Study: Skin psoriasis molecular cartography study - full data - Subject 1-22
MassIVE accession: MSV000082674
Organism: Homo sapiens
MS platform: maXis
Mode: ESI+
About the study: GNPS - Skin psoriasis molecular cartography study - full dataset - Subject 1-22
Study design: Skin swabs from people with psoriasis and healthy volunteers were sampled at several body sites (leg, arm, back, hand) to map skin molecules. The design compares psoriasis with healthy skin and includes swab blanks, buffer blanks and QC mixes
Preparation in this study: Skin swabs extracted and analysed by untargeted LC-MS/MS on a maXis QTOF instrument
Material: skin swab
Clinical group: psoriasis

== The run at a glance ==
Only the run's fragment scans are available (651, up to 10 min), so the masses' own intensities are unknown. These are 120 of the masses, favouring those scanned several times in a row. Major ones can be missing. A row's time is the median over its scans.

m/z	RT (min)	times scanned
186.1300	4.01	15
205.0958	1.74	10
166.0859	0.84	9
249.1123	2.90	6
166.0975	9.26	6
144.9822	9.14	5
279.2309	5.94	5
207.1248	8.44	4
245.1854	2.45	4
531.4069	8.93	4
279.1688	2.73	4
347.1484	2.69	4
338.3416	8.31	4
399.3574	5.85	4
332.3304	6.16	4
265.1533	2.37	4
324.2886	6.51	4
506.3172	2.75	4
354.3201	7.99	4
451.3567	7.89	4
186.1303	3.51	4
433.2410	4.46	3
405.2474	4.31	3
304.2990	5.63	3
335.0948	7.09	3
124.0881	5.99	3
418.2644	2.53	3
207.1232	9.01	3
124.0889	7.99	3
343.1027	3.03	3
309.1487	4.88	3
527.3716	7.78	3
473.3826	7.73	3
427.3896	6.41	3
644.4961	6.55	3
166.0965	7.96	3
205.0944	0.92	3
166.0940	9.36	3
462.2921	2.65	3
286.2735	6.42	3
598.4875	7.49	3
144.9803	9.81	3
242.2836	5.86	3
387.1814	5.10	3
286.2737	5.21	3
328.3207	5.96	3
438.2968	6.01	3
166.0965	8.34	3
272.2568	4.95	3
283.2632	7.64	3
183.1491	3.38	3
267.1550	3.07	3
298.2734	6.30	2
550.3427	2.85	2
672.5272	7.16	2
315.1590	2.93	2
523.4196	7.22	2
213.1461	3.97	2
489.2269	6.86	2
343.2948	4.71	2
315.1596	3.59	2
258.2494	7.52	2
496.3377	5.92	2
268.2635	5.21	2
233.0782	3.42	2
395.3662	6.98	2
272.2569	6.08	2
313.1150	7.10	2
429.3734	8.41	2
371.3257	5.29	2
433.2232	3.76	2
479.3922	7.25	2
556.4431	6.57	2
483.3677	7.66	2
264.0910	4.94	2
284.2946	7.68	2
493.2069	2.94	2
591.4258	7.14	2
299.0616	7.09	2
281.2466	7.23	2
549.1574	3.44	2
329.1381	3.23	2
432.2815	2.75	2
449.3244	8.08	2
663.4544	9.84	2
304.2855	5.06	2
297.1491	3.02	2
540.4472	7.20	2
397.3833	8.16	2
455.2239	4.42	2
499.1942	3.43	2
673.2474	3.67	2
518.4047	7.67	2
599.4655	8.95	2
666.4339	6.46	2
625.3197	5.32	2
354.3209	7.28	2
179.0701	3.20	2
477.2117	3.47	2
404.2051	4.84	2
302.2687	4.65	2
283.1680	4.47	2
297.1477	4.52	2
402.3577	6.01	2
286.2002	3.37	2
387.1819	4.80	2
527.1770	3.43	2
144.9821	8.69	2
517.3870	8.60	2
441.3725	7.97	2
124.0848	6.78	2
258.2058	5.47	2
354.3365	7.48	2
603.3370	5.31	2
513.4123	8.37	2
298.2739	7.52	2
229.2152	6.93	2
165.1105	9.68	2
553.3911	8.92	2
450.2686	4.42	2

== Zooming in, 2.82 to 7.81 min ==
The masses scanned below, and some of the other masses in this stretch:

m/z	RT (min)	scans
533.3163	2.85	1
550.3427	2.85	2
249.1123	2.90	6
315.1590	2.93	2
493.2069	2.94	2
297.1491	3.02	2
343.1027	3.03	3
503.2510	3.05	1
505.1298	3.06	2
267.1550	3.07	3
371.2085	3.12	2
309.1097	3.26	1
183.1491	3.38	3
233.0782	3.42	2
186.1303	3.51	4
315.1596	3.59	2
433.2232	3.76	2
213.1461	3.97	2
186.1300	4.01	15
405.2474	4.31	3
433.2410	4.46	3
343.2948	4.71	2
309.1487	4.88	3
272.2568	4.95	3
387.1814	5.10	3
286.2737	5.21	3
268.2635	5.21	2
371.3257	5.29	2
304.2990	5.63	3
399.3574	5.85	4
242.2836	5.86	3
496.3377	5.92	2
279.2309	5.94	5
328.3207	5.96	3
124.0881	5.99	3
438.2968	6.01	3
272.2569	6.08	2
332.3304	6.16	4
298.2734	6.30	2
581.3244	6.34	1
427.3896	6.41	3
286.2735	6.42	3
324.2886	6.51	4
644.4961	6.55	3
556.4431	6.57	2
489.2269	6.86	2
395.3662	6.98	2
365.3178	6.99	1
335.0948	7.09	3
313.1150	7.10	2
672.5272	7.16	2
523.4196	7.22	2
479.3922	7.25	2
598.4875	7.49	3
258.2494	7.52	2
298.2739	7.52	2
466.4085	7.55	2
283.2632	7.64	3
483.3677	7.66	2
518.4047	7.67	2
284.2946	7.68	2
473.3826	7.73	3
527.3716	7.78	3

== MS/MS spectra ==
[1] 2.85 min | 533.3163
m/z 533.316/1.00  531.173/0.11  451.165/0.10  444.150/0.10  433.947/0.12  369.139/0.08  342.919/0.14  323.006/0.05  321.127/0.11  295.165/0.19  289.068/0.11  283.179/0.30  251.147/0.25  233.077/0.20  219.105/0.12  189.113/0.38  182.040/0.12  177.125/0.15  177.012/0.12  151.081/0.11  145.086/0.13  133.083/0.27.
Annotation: Composition C23H49O13+; not identified further. Another ion of the same compound would help confirm this.

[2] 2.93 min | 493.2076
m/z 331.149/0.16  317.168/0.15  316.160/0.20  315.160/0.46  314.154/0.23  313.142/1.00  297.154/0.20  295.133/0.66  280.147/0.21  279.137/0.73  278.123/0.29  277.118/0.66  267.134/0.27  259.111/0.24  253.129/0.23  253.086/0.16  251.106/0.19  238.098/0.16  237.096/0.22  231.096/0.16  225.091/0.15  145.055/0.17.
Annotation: Ion C25H33O10+, likely [M+H]+ of C25H32O10; structure open.
Chance of each structure for C25H32O10 [M+H]+:
  CC12CC(c3ccoc3)OC(=O)C1=CCC1(C)C(OC3OC(CO)C(O)C(O)C3O)CC(=O)CC21 (17%)
  other (83%)
Annotated peaks:
  225.091 C15H13O2+
  237.096 C9H17O7+
  238.098 C16H14O2+•
  251.106 C17H15O2+
  253.086 C16H13O3+
  253.129 C10H21O7+
  259.111 C19H15O+
  279.137 C19H19O2+
  280.147 C19H20O2+•
  295.133 C19H19O3+
  297.154 C12H25O8+
  313.142 C19H21O4+
  315.160 C19H23O4+

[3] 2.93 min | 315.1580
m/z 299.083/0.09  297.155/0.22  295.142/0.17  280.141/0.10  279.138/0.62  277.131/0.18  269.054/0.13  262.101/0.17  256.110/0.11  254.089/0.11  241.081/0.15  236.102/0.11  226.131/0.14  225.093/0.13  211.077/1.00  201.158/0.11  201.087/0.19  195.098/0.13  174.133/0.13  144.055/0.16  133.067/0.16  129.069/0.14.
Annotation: Ion C19H23O4+, likely [M+H]+ of C19H22O4; structure open.

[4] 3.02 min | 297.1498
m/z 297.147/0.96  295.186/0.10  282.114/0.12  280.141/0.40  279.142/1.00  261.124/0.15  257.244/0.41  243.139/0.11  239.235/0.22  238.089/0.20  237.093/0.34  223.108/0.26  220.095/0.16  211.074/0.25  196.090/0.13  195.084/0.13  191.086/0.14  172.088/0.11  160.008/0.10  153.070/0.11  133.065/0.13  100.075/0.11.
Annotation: Ion formula probably C19H21O3+.

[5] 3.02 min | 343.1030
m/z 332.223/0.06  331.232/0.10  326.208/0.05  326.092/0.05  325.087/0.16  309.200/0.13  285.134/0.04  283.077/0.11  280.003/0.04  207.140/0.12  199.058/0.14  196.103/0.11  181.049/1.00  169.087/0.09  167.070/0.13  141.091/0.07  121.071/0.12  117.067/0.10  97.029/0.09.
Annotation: Ion formula probably C15H19O9+.
Annotated peaks:
  97.029 C5H5O2+
  141.091 C8H13O2+
  167.070 C9H11O3+
  169.087 C9H13O3+
  181.049 C9H9O4+

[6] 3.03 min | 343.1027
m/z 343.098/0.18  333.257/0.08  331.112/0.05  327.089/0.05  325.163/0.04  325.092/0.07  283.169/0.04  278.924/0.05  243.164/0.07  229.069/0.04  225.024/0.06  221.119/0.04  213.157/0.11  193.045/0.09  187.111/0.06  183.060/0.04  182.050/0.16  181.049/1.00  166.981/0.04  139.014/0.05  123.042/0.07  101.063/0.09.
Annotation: Ion formula probably C15H19O9+.
Annotated peaks:
  181.049 C9H9O4+
  187.111 C13H15O+
  225.024 C6H9O9+
  229.069 C10H13O6+
  325.092 C15H17O8+ (H2O lost)

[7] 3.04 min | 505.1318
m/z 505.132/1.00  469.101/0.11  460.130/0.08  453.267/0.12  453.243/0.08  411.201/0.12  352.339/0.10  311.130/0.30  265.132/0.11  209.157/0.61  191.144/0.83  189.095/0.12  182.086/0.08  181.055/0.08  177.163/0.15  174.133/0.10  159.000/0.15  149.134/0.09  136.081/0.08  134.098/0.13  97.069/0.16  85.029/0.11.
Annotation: Ion formula probably C22H26NaO12+. A better scan would help confirm this.

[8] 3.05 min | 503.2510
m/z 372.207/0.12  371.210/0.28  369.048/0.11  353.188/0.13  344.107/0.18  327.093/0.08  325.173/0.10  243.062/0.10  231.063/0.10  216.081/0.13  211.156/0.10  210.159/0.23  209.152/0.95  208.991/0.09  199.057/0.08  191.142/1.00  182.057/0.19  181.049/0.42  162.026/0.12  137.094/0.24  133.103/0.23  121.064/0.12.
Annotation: Ion formula probably C24H39O11+. A better scan would help confirm this.
Annotated peaks:
  121.064 C8H9O+
  181.049 C9H9O4+
  182.057 C9H10O4+•
  191.142 C13H19O+
  208.991 C5H5O9+
  209.152 C13H21O2+
  327.093 C11H19O11+

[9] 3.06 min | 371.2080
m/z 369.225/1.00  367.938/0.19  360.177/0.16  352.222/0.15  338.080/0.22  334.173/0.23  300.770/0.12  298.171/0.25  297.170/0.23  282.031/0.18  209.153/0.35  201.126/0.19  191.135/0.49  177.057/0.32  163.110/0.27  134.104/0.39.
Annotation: Ion formula probably C19H31O7+. A better scan would help confirm this. Some main peaks are unassigned, so the spectrum may be mixed.

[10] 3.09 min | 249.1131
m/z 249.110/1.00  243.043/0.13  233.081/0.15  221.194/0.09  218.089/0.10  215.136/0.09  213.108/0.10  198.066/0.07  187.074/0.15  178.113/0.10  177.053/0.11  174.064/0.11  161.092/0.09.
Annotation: Ion formula probably C14H17O4+. A better scan would help confirm this.

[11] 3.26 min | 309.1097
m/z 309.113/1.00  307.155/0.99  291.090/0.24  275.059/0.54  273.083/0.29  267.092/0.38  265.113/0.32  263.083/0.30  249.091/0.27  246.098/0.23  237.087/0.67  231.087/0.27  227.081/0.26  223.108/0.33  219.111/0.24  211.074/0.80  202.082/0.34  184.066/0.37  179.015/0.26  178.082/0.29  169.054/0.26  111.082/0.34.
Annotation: Neutral losses: C3H2O3 to 223.108. No formula scored well. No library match.

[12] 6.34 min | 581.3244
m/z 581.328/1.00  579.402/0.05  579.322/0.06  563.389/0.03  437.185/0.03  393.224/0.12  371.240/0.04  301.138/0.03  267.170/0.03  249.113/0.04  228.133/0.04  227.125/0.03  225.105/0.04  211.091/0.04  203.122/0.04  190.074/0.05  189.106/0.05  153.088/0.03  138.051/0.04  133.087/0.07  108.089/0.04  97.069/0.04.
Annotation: Ion formula probably C29H50NaO10+. Another ion of the same compound would help confirm this.

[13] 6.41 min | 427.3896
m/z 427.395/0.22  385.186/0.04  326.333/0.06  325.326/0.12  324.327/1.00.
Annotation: Tentatively carboxymethyl-dimethyl-[3-(octadecanoylamino)propyl]azanium, CCCCCCCCCCCCCCCCCC(=O)NCCC[N+](C)(C)CC(=O)[O-] or a related isomer (C25H50N2O3, [M+H]+). A better scan would help confirm this.
Annotated peaks:
  324.327 C21H42NO+

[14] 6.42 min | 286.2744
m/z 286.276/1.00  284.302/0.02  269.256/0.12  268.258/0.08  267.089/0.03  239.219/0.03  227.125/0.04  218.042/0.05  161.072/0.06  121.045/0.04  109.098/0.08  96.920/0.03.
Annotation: Ion formula probably C17H36NO2+.

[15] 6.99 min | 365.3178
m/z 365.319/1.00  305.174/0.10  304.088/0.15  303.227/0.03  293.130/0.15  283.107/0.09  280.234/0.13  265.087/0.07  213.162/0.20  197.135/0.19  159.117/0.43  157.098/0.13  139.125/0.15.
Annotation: Ion formula probably C25H42Na+. Another ion of the same compound would help confirm this.

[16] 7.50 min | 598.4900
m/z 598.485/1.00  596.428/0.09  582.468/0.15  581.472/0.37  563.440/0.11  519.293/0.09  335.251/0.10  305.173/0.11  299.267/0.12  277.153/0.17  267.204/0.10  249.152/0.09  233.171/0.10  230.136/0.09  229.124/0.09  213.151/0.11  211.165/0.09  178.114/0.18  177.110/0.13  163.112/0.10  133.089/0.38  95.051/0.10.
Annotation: Ion formula probably C31H68NO9+. A better scan would help confirm this.

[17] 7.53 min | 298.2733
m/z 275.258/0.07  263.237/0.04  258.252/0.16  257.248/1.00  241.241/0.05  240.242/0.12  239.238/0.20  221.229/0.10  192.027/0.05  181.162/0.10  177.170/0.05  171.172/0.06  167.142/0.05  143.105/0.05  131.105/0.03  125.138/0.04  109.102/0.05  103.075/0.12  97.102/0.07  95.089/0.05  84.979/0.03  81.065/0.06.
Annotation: Composition C18H36NO2+; not identified further. A better scan would help confirm this.
Annotated peaks:
  103.075 C5H11O2+
  109.102 C8H13+
  167.142 C11H19O+
  239.238 C16H31O+ (C2H5NO lost)
  257.248 C16H33O2+ (C2H3N lost)

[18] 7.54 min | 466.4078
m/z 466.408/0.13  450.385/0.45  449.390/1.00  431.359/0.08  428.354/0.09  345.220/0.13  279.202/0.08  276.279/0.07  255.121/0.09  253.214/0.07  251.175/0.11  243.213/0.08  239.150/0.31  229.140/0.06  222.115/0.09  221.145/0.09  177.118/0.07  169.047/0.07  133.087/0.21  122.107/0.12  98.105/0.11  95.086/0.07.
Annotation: Ion formula probably C25H56NO6+. A better scan would help confirm this. Some main peaks are unassigned, so the spectrum may be mixed.

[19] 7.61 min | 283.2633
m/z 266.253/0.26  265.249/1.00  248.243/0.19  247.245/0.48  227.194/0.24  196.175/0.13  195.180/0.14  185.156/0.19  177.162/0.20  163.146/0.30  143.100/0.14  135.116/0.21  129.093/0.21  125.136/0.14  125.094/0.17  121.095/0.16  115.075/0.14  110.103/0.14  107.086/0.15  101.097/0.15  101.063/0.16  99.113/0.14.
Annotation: Composition C18H35O2+; not identified further. Some main peaks are unassigned, so the spectrum may be mixed.

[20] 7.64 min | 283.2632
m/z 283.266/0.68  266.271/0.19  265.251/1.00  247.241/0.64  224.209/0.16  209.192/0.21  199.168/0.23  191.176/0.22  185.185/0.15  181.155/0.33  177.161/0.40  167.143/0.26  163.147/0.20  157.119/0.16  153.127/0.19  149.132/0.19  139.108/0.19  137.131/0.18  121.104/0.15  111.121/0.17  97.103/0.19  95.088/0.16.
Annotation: Neutral losses: 2 H2O to 247.241. No formula scored well. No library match.

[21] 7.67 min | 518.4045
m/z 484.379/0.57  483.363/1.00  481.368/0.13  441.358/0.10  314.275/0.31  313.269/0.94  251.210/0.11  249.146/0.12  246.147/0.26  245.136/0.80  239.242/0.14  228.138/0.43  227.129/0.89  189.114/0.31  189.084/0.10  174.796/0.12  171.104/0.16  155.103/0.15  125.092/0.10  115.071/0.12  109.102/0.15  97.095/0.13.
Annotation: Ion formula probably C28H56NO7+. A better scan would help confirm this.

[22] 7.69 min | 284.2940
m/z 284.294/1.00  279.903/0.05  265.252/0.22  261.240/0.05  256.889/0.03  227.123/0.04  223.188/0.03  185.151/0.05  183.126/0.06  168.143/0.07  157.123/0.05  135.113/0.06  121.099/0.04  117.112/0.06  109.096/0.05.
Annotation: Ion formula probably C18H38NO+.

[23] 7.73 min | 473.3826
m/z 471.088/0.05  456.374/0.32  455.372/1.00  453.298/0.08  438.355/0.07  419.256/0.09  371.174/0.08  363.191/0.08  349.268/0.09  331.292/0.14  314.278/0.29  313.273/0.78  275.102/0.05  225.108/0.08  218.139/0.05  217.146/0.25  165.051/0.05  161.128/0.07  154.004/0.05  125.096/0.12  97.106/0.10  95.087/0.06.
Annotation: Ion formula probably C27H53O6+. A better scan would help confirm this.
Annotated peaks:
  95.087 C7H11+
  125.096 C8H13O+
  313.273 C19H37O3+
  455.372 C27H51O5+ (H2O lost)

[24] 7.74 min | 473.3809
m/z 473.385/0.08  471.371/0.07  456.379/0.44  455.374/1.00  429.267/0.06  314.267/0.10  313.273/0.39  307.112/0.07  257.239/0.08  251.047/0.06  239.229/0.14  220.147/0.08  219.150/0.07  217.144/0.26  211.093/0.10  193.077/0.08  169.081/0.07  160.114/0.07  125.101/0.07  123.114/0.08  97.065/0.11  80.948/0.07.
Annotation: Ion formula probably C27H53O6+. A better scan would help confirm this.
Annotated peaks:
  97.065 C6H9O+
  217.144 C11H21O4+
  313.273 C19H37O3+
  455.374 C27H51O5+ (H2O lost)
  473.385 C27H53O6+ (precursor)

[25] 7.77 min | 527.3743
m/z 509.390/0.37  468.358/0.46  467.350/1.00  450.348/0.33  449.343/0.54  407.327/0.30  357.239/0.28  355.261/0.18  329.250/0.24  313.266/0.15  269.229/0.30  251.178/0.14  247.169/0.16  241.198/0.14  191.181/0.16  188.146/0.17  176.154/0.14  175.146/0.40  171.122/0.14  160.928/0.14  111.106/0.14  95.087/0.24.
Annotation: Ion formula probably C33H51O5+.
Chance of each structure for C33H50O5 [M+H]+:
  COC(=O)C12CCC3(C)C(=CCC4C5(C)CCC(OC(C)=O)C(C)(C)C5CCC43C)C1CC(C)(C)C(=O)C2 (15%)
  other (85%)
Annotated peaks:
  95.087 C7H11+
  247.169 C16H23O2+
  251.178 C19H23+
  329.250 C22H33O2+
  355.261 C24H35O2+
  357.239 C23H33O3+
  449.343 C31H45O2+ (C2H6O3 lost)
  450.348 C31H46O2+•
  467.350 C31H47O3+ (C2H4O2 lost)
  468.358 C31H48O3+•

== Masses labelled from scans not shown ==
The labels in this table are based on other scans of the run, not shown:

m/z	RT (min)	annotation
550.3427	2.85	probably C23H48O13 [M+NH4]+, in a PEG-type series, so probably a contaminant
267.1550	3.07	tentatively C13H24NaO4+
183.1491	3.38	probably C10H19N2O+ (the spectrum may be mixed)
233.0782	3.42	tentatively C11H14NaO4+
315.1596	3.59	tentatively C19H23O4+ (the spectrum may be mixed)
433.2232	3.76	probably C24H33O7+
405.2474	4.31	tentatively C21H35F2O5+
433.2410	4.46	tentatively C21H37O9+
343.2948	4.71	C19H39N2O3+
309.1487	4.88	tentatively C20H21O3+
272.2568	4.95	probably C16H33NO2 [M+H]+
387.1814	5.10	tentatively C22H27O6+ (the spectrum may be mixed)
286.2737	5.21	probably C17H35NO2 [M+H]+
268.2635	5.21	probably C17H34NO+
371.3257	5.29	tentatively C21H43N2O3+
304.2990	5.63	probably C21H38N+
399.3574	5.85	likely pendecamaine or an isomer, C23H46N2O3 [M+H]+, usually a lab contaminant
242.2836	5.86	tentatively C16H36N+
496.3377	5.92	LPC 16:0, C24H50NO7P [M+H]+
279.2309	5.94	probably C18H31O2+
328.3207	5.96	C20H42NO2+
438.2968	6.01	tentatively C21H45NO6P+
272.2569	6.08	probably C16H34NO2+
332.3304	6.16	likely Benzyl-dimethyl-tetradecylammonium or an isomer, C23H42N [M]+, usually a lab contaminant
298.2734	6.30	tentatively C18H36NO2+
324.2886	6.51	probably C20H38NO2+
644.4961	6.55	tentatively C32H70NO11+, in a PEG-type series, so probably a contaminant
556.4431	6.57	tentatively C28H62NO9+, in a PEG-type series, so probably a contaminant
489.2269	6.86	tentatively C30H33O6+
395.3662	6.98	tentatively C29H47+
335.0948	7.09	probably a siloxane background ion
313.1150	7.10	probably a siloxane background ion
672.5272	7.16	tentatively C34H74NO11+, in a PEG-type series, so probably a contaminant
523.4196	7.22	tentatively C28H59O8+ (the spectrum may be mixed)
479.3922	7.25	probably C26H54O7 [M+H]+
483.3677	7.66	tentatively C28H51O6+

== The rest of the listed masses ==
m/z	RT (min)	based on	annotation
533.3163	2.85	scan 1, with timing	probably [M+H]+ of the molecule that gives 550.3427 (C23H48O13), in a PEG-type series, so probably a contaminant
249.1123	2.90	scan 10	tentatively C14H17O4+
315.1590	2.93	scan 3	probably C19H22O4 [M+H]+
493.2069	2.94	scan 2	probably C25H32O10 [M+H]+
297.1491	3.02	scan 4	tentatively C19H21O3+
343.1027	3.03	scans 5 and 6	tentatively C15H19O9+
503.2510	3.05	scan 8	tentatively C24H39O11+
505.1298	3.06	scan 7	tentatively C22H26NaO12+
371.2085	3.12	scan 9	tentatively C19H31O7+ (the spectrum may be mixed)
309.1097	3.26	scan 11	unknown
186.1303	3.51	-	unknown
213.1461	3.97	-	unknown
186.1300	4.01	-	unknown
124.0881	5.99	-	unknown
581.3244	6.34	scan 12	tentatively C29H50NaO10+
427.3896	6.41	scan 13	tentatively carboxymethyl-dimethyl-[3-(octadecanoylamino)propyl]azanium or an isomer, C25H50N2O3 [M+H]+, usually a lab contaminant
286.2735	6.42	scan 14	tentatively C17H36NO2+
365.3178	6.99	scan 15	tentatively C25H42Na+
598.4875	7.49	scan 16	tentatively C31H68NO9+, in a PEG-type series, so probably a contaminant
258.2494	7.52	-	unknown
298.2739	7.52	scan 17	probably C18H36NO2+
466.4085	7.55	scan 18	tentatively C25H56NO6+ (the spectrum may be mixed), in a PEG-type series, so probably a contaminant
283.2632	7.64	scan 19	probably C18H35O2+ (the spectrum may be mixed)
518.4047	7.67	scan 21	tentatively C28H56NO7+
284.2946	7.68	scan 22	tentatively C18H38NO+
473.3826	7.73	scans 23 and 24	tentatively C27H53O6+
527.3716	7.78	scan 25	tentatively C33H51O5+

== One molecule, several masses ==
- At 2.85 min, 2 masses probably come from one molecule, C23H48O13, in a PEG-type series, so probably a contaminant: 550.3427 [M+NH4]+ and 533.3163 [M+H]+.